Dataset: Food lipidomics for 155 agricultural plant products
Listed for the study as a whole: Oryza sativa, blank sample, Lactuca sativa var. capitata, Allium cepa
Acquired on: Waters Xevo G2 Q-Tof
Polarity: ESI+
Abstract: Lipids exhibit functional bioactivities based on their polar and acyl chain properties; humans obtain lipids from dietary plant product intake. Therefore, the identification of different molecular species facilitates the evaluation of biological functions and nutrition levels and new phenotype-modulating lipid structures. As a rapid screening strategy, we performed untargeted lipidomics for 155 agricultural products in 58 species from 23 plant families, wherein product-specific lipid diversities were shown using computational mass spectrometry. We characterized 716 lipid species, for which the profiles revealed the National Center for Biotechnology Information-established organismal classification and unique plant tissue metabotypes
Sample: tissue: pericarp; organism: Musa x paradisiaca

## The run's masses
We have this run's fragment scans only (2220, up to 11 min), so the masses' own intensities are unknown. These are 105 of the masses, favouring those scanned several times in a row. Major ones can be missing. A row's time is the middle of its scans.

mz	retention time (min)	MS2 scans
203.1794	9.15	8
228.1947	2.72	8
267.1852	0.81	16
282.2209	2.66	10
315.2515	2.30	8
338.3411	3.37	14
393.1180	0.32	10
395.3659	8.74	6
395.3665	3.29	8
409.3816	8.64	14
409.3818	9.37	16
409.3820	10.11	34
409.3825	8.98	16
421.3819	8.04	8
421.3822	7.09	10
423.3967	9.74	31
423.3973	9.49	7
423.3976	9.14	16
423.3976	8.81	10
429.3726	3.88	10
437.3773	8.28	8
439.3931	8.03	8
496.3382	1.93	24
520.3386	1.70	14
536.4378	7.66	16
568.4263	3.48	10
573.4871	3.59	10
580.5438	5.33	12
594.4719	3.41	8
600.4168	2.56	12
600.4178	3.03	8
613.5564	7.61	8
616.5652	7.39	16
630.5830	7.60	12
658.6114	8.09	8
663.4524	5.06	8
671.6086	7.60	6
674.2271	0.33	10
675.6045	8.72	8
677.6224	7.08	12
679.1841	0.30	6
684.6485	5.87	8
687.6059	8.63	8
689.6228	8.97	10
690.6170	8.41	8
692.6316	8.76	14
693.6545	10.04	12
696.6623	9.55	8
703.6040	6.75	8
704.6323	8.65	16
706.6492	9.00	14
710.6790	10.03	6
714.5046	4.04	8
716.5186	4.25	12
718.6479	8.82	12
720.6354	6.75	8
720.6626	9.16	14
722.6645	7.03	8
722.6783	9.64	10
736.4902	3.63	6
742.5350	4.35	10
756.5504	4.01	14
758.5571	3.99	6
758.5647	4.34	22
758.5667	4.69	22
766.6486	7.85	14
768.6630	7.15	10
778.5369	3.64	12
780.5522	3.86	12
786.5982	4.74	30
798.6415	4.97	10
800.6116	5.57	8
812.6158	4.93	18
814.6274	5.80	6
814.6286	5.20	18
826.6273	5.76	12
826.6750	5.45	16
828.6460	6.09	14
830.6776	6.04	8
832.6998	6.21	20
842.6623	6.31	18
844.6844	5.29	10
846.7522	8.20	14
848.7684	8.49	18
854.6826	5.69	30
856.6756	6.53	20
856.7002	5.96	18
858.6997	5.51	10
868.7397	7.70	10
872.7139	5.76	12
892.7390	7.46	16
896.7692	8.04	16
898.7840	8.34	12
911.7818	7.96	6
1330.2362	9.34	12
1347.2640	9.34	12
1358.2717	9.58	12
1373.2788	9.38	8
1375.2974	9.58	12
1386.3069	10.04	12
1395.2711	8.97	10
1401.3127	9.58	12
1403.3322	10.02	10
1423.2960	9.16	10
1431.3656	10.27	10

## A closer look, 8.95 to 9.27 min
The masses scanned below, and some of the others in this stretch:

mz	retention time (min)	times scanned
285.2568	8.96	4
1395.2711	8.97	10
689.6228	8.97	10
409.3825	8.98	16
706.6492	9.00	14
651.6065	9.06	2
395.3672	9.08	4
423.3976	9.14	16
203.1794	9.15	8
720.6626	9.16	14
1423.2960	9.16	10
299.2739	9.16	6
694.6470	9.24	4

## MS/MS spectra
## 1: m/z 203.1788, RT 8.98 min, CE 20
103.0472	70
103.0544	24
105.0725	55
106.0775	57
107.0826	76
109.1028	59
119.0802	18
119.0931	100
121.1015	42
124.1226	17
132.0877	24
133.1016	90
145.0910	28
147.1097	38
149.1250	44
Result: Tentative composition C15H23+. This scan alone may not settle the call. Some main peaks are unassigned, so the spectrum may be mixed.

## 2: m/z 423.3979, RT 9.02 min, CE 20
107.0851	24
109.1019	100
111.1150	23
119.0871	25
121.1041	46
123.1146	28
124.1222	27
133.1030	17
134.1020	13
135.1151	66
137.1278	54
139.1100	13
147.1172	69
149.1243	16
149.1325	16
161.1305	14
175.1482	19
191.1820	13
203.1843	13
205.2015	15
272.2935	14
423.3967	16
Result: Tentative composition C31H51+. May be an in-source fragment. Some main peaks are unassigned, so the spectrum may be mixed.

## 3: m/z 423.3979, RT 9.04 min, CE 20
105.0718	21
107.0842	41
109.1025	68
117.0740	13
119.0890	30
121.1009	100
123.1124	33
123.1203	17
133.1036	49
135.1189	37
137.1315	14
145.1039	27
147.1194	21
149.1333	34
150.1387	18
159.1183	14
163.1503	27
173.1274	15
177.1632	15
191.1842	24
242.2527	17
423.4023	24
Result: Ion formula C31H51+; adduct and structure open. May be an in-source fragment. Some main peaks are unassigned, so the spectrum may be mixed.

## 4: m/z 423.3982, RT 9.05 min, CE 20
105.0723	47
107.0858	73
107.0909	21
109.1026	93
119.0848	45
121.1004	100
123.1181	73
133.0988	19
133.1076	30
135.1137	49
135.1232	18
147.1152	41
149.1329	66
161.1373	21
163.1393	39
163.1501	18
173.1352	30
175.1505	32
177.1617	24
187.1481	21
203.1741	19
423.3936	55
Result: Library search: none. Formula: undetermined. Low-mass fragments fit 149.1329 C11H17+, 107.0858 C8H11+.

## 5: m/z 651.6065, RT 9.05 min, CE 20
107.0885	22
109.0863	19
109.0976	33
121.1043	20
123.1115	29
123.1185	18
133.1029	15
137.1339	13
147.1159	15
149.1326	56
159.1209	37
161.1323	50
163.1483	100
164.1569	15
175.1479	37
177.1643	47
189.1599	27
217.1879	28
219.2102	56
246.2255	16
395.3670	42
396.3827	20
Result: Tentatively the lipid CE 18:1 (C45H78O2, [M+H]+). Confidence 0.58.
Annotated peaks:
  395.3670 C29H47+
  219.2102 C16H27+
  177.1643 C13H21+
  175.1479 C13H19+
  163.1483 C12H19+
  161.1323 C12H17+
  149.1326 C11H17+
  147.1159 C11H15+

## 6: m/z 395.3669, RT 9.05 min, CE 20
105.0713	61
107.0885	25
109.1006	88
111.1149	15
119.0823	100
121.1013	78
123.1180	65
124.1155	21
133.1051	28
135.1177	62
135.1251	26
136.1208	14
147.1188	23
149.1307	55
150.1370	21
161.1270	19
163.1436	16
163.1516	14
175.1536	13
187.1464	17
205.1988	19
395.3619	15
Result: Tentative composition C29H47+. May be an in-source fragment. Some main peaks are unassigned, so the spectrum may be mixed.

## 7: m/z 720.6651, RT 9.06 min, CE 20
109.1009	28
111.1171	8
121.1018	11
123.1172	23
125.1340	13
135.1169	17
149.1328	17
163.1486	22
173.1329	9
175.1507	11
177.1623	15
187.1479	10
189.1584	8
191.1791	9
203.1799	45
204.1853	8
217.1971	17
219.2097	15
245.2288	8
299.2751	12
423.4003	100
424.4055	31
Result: Ion formula C49H86NO2+; adduct and structure open. This scan alone may not settle the call. Confidence 0.96.
Annotated peaks:
  423.4003 C31H51+
  299.2751 C22H35+
  219.2097 C16H27+
  203.1799 C15H23+
  191.1791 C14H23+
  187.1479 C14H19+
  173.1329 C13H17+
  163.1486 C12H19+
  149.1328 C11H17+
  135.1169 C10H15+
  123.1172 C9H15+
  111.1171 C8H15+
  109.1009 C8H13+

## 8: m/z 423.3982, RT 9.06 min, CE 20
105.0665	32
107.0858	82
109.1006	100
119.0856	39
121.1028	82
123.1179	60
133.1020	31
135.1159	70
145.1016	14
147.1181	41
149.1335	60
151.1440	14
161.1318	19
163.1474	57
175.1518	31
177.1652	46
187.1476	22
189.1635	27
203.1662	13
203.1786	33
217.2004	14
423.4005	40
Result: Tentative composition C31H51+. Confidence 0.72.
Annotated peaks:
  423.4005 C31H51+ (precursor)
  203.1786 C15H23+
  189.1635 C14H21+
  187.1476 C14H19+
  163.1474 C12H19+
  161.1318 C12H17+
  149.1335 C11H17+
  145.1016 C11H13+
  135.1159 C10H15+
  133.1020 C10H13+
  123.1179 C9H15+
  119.0856 C9H11+
  109.1006 C8H13+
  107.0858 C8H11+

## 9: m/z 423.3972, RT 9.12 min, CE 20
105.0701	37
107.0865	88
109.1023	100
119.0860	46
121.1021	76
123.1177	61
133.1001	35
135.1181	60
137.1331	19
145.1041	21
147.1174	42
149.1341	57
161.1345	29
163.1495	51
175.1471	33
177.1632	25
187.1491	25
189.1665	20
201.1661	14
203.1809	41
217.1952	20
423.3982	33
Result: Ion formula C31H51+; adduct and structure open. May be an in-source fragment. Confidence 0.96.
Annotated peaks:
  423.3982 C31H51+ (precursor)
  217.1952 C16H25+
  203.1809 C15H23+
  187.1491 C14H19+
  177.1632 C13H21+
  175.1471 C13H19+
  147.1174 C11H15+
  137.1331 C10H17+
  133.1001 C10H13+
  123.1177 C9H15+
  119.0860 C9H11+
  109.1023 C8H13+
  107.0865 C8H11+
  105.0701 C8H9+

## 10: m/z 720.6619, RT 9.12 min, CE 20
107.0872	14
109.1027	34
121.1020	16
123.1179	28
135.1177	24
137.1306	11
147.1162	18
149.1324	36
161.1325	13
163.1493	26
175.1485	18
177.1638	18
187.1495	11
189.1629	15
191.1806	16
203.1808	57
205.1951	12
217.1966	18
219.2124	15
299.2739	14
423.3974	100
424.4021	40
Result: Ion formula C49H86NO2+; adduct and structure open. Confidence 0.98.
Annotated peaks:
  423.3974 C31H51+
  299.2739 C22H35+
  217.1966 C16H25+
  205.1951 C15H25+
  203.1808 C15H23+
  191.1806 C14H23+
  189.1629 C14H21+
  187.1495 C14H19+
  177.1638 C13H21+
  175.1485 C13H19+
  163.1493 C12H19+
  161.1325 C12H17+
  149.1324 C11H17+
  147.1162 C11H15+
  135.1177 C10H15+
  123.1179 C9H15+

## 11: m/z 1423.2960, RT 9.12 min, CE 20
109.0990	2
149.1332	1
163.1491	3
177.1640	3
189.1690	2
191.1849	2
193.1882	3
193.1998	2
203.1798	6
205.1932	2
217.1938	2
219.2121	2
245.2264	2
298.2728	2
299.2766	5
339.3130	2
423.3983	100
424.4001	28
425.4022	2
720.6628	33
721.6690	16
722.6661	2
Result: C98H168NO4+; most likely C49H82O2 as [2M+NH4]+. No structure assigned. Another ion of the same compound would help confirm this. Confidence 0.91.
Annotated peaks:
  423.3983 C31H51+
  203.1798 C15H23+

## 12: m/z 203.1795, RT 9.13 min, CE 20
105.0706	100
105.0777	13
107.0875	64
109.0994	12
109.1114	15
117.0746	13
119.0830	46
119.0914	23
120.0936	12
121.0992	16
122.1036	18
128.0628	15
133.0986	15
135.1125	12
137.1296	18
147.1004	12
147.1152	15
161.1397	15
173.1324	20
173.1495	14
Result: Ion formula C15H23+; adduct and structure open. May be an in-source fragment. Some main peaks are unassigned, so the spectrum may be mixed.

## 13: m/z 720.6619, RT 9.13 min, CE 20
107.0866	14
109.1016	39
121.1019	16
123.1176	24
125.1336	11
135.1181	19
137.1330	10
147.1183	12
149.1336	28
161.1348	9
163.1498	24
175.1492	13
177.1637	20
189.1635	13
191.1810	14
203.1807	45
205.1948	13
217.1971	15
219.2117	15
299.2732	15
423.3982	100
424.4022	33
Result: Appears at about the same time as scan 11, and together they fit one molecule, C49H82O2, as [2M+NH4]+ there and [M+NH4]+ here. That would make the ion C49H86NO2+.
Annotated peaks:
  423.3982 C31H51+
  299.2732 C22H35+
  219.2117 C16H27+
  205.1948 C15H25+
  203.1807 C15H23+
  189.1635 C14H21+
  177.1637 C13H21+
  175.1492 C13H19+
  149.1336 C11H17+
  137.1330 C10H17+
  125.1336 C9H17+
  123.1176 C9H15+
  109.1016 C8H13+
  107.0866 C8H11+

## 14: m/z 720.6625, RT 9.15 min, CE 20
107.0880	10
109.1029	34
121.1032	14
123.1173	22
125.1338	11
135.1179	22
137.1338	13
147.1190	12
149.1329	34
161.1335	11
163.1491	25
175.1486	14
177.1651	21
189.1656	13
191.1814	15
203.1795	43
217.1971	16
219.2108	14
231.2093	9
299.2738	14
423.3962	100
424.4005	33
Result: Elutes with scan 11, and together they fit one molecule, C49H82O2, as [2M+NH4]+ there and [M+NH4]+ here. That would make the ion C49H86NO2+.
Annotated peaks:
  423.3962 C31H51+
  299.2738 C22H35+
  231.2093 C17H27+
  219.2108 C16H27+
  203.1795 C15H23+
  177.1651 C13H21+
  175.1486 C13H19+
  163.1491 C12H19+
  161.1335 C12H17+
  149.1329 C11H17+
  135.1179 C10H15+
  123.1173 C9H15+

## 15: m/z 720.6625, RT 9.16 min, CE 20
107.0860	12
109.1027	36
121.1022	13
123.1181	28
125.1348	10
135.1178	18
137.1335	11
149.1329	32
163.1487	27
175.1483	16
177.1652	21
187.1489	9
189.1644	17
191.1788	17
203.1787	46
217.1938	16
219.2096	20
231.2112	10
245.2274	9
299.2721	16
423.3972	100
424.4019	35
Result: Comes out with scan 11, and the two masses fit one molecule, C49H82O2, as [2M+NH4]+ there and [M+NH4]+ here. The ion is then C49H86NO2+.
Annotated peaks:
  423.3972 C31H51+
  299.2721 C22H35+
  245.2274 C18H29+
  231.2112 C17H27+
  219.2096 C16H27+
  217.1938 C16H25+
  203.1787 C15H23+
  191.1788 C14H23+
  189.1644 C14H21+
  187.1489 C14H19+
  175.1483 C13H19+
  163.1487 C12H19+
  149.1329 C11H17+
  137.1335 C10H17+
  135.1178 C10H15+
  107.0860 C8H11+

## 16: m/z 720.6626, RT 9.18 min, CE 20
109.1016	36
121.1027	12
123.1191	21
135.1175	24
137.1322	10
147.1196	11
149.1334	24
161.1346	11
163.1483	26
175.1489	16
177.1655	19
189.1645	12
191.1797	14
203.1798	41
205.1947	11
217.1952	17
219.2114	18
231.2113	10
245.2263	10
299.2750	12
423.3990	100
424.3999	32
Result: Elutes with scan 11, and together they fit one molecule, C49H82O2, as [2M+NH4]+ there and [M+NH4]+ here. That would make the ion C49H86NO2+.
Annotated peaks:
  423.3990 C31H51+
  299.2750 C22H35+
  245.2263 C18H29+
  231.2113 C17H27+
  219.2114 C16H27+
  217.1952 C16H25+
  205.1947 C15H25+
  203.1798 C15H23+
  191.1797 C14H23+
  189.1645 C14H21+
  175.1489 C13H19+
  163.1483 C12H19+
  149.1334 C11H17+
  137.1322 C10H17+
  135.1175 C10H15+
  109.1016 C8H13+

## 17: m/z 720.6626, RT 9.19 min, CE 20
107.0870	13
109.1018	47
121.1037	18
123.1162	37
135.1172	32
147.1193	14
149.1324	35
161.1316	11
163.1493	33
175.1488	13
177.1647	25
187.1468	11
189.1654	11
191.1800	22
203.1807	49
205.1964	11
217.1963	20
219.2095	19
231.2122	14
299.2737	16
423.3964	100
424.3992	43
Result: Elutes with scan 11, and the two masses fit one molecule, C49H82O2, as [2M+NH4]+ there and [M+NH4]+ here. So this ion is probably C49H86NO2+.
Annotated peaks:
  423.3964 C31H51+
  299.2737 C22H35+
  231.2122 C17H27+
  219.2095 C16H27+
  217.1963 C16H25+
  205.1964 C15H25+
  203.1807 C15H23+
  191.1800 C14H23+
  187.1468 C14H19+
  177.1647 C13H21+
  175.1488 C13H19+
  163.1493 C12H19+
  161.1316 C12H17+
  149.1324 C11H17+
  135.1172 C10H15+
  123.1162 C9H15+
  109.1018 C8H13+

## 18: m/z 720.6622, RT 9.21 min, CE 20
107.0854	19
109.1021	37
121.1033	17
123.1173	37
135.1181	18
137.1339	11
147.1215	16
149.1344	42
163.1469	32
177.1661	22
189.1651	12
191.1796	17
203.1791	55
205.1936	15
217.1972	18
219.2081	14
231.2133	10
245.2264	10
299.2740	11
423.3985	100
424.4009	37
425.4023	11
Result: Comes out with scan 11, and together they fit one molecule, C49H82O2, as [2M+NH4]+ there and [M+NH4]+ here. That would make the ion C49H86NO2+.
Structure candidates for C49H82O2 [M+NH4]+, most likely first:
  C=C(CCC(C)C1CCC2(C)C3CCC4C(C)(C)C(OC(=O)CCCCCCCC=CCC=CCCCCC)CCC45CC35CCC12C)C(C)C, p=0.11
  none of these, p=0.89
Annotated peaks:
  423.3985 C31H51+
  299.2740 C22H35+
  245.2264 C18H29+
  205.1936 C15H25+
  203.1791 C15H23+
  191.1796 C14H23+
  189.1651 C14H21+
  123.1173 C9H15+
  109.1021 C8H13+
  107.0854 C8H11+

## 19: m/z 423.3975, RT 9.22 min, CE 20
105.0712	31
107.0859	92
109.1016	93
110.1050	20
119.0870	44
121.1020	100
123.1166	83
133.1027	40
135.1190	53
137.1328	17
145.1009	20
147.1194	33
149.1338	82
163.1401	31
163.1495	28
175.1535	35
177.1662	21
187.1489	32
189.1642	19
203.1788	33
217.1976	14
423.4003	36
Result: Ion formula C31H51+; adduct and structure open. May be an in-source fragment. Confidence 0.96.
Annotated peaks:
  423.4003 C31H51+ (precursor)
  203.1788 C15H23+
  189.1642 C14H21+
  187.1489 C14H19+
  145.1009 C11H13+
  137.1328 C10H17+
  123.1166 C9H15+
  109.1016 C8H13+
  107.0859 C8H11+

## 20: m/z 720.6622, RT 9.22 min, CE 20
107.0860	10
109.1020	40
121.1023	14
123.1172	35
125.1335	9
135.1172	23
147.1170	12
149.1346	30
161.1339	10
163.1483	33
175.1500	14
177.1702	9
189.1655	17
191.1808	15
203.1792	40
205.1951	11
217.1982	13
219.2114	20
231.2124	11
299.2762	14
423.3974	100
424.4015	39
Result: Comes out with scan 11, and together they fit one molecule, C49H82O2, as [2M+NH4]+ there and [M+NH4]+ here. The ion is then C49H86NO2+.
Annotated peaks:
  423.3974 C31H51+
  231.2124 C17H27+
  219.2114 C16H27+
  205.1951 C15H25+
  203.1792 C15H23+
  191.1808 C14H23+
  163.1483 C12H19+
  147.1170 C11H15+
  135.1172 C10H15+
  125.1335 C9H17+
  123.1172 C9H15+
  109.1020 C8H13+
  107.0860 C8H11+

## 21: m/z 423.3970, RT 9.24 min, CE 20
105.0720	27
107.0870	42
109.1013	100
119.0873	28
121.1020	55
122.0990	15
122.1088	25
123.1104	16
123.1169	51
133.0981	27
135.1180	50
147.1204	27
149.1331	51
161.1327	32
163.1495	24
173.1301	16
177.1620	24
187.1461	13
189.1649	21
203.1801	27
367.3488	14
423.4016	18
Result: Ion formula C31H51+; adduct and structure open. May be an in-source fragment. Confidence 0.96.
Annotated peaks:
  423.4016 C31H51+ (precursor)
  203.1801 C15H23+
  189.1649 C14H21+
  161.1327 C12H17+
  149.1331 C11H17+
  123.1169 C9H15+
  109.1013 C8H13+

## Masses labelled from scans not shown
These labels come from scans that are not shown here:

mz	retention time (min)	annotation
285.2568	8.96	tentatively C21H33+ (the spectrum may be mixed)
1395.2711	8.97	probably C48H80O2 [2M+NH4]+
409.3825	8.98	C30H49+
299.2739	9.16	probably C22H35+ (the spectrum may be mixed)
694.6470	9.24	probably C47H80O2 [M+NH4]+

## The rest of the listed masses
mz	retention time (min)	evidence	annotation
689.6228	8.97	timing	probably [M+H]+ of the molecule that gives 1395.2711 (C48H80O2)
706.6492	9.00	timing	probably [M+NH4]+ of the molecule that gives 1395.2711 (C48H80O2)
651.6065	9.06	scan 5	tentatively CE 18:1, C45H78O2 [M+H]+
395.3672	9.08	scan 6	tentatively C29H47+ (the spectrum may be mixed)
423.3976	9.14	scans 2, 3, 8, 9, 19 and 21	tentatively C31H51+ (the spectrum may be mixed)
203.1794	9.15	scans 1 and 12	tentatively C15H23+ (the spectrum may be mixed)
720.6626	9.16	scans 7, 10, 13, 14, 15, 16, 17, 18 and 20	probably C49H82O2 [M+NH4]+
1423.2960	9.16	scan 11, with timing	probably [2M+NH4]+ of the molecule that gives 720.6626 (C49H82O2)

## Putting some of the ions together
- At 8.97 min, 3 masses probably come from one molecule, C48H80O2: 1395.2711 [2M+NH4]+, 689.6228 [M+H]+ and 706.6492 [M+NH4]+.
- At 9.16 min, 2 masses probably come from one molecule, C49H82O2: 720.6626 [M+NH4]+ and 1423.2960 [2M+NH4]+.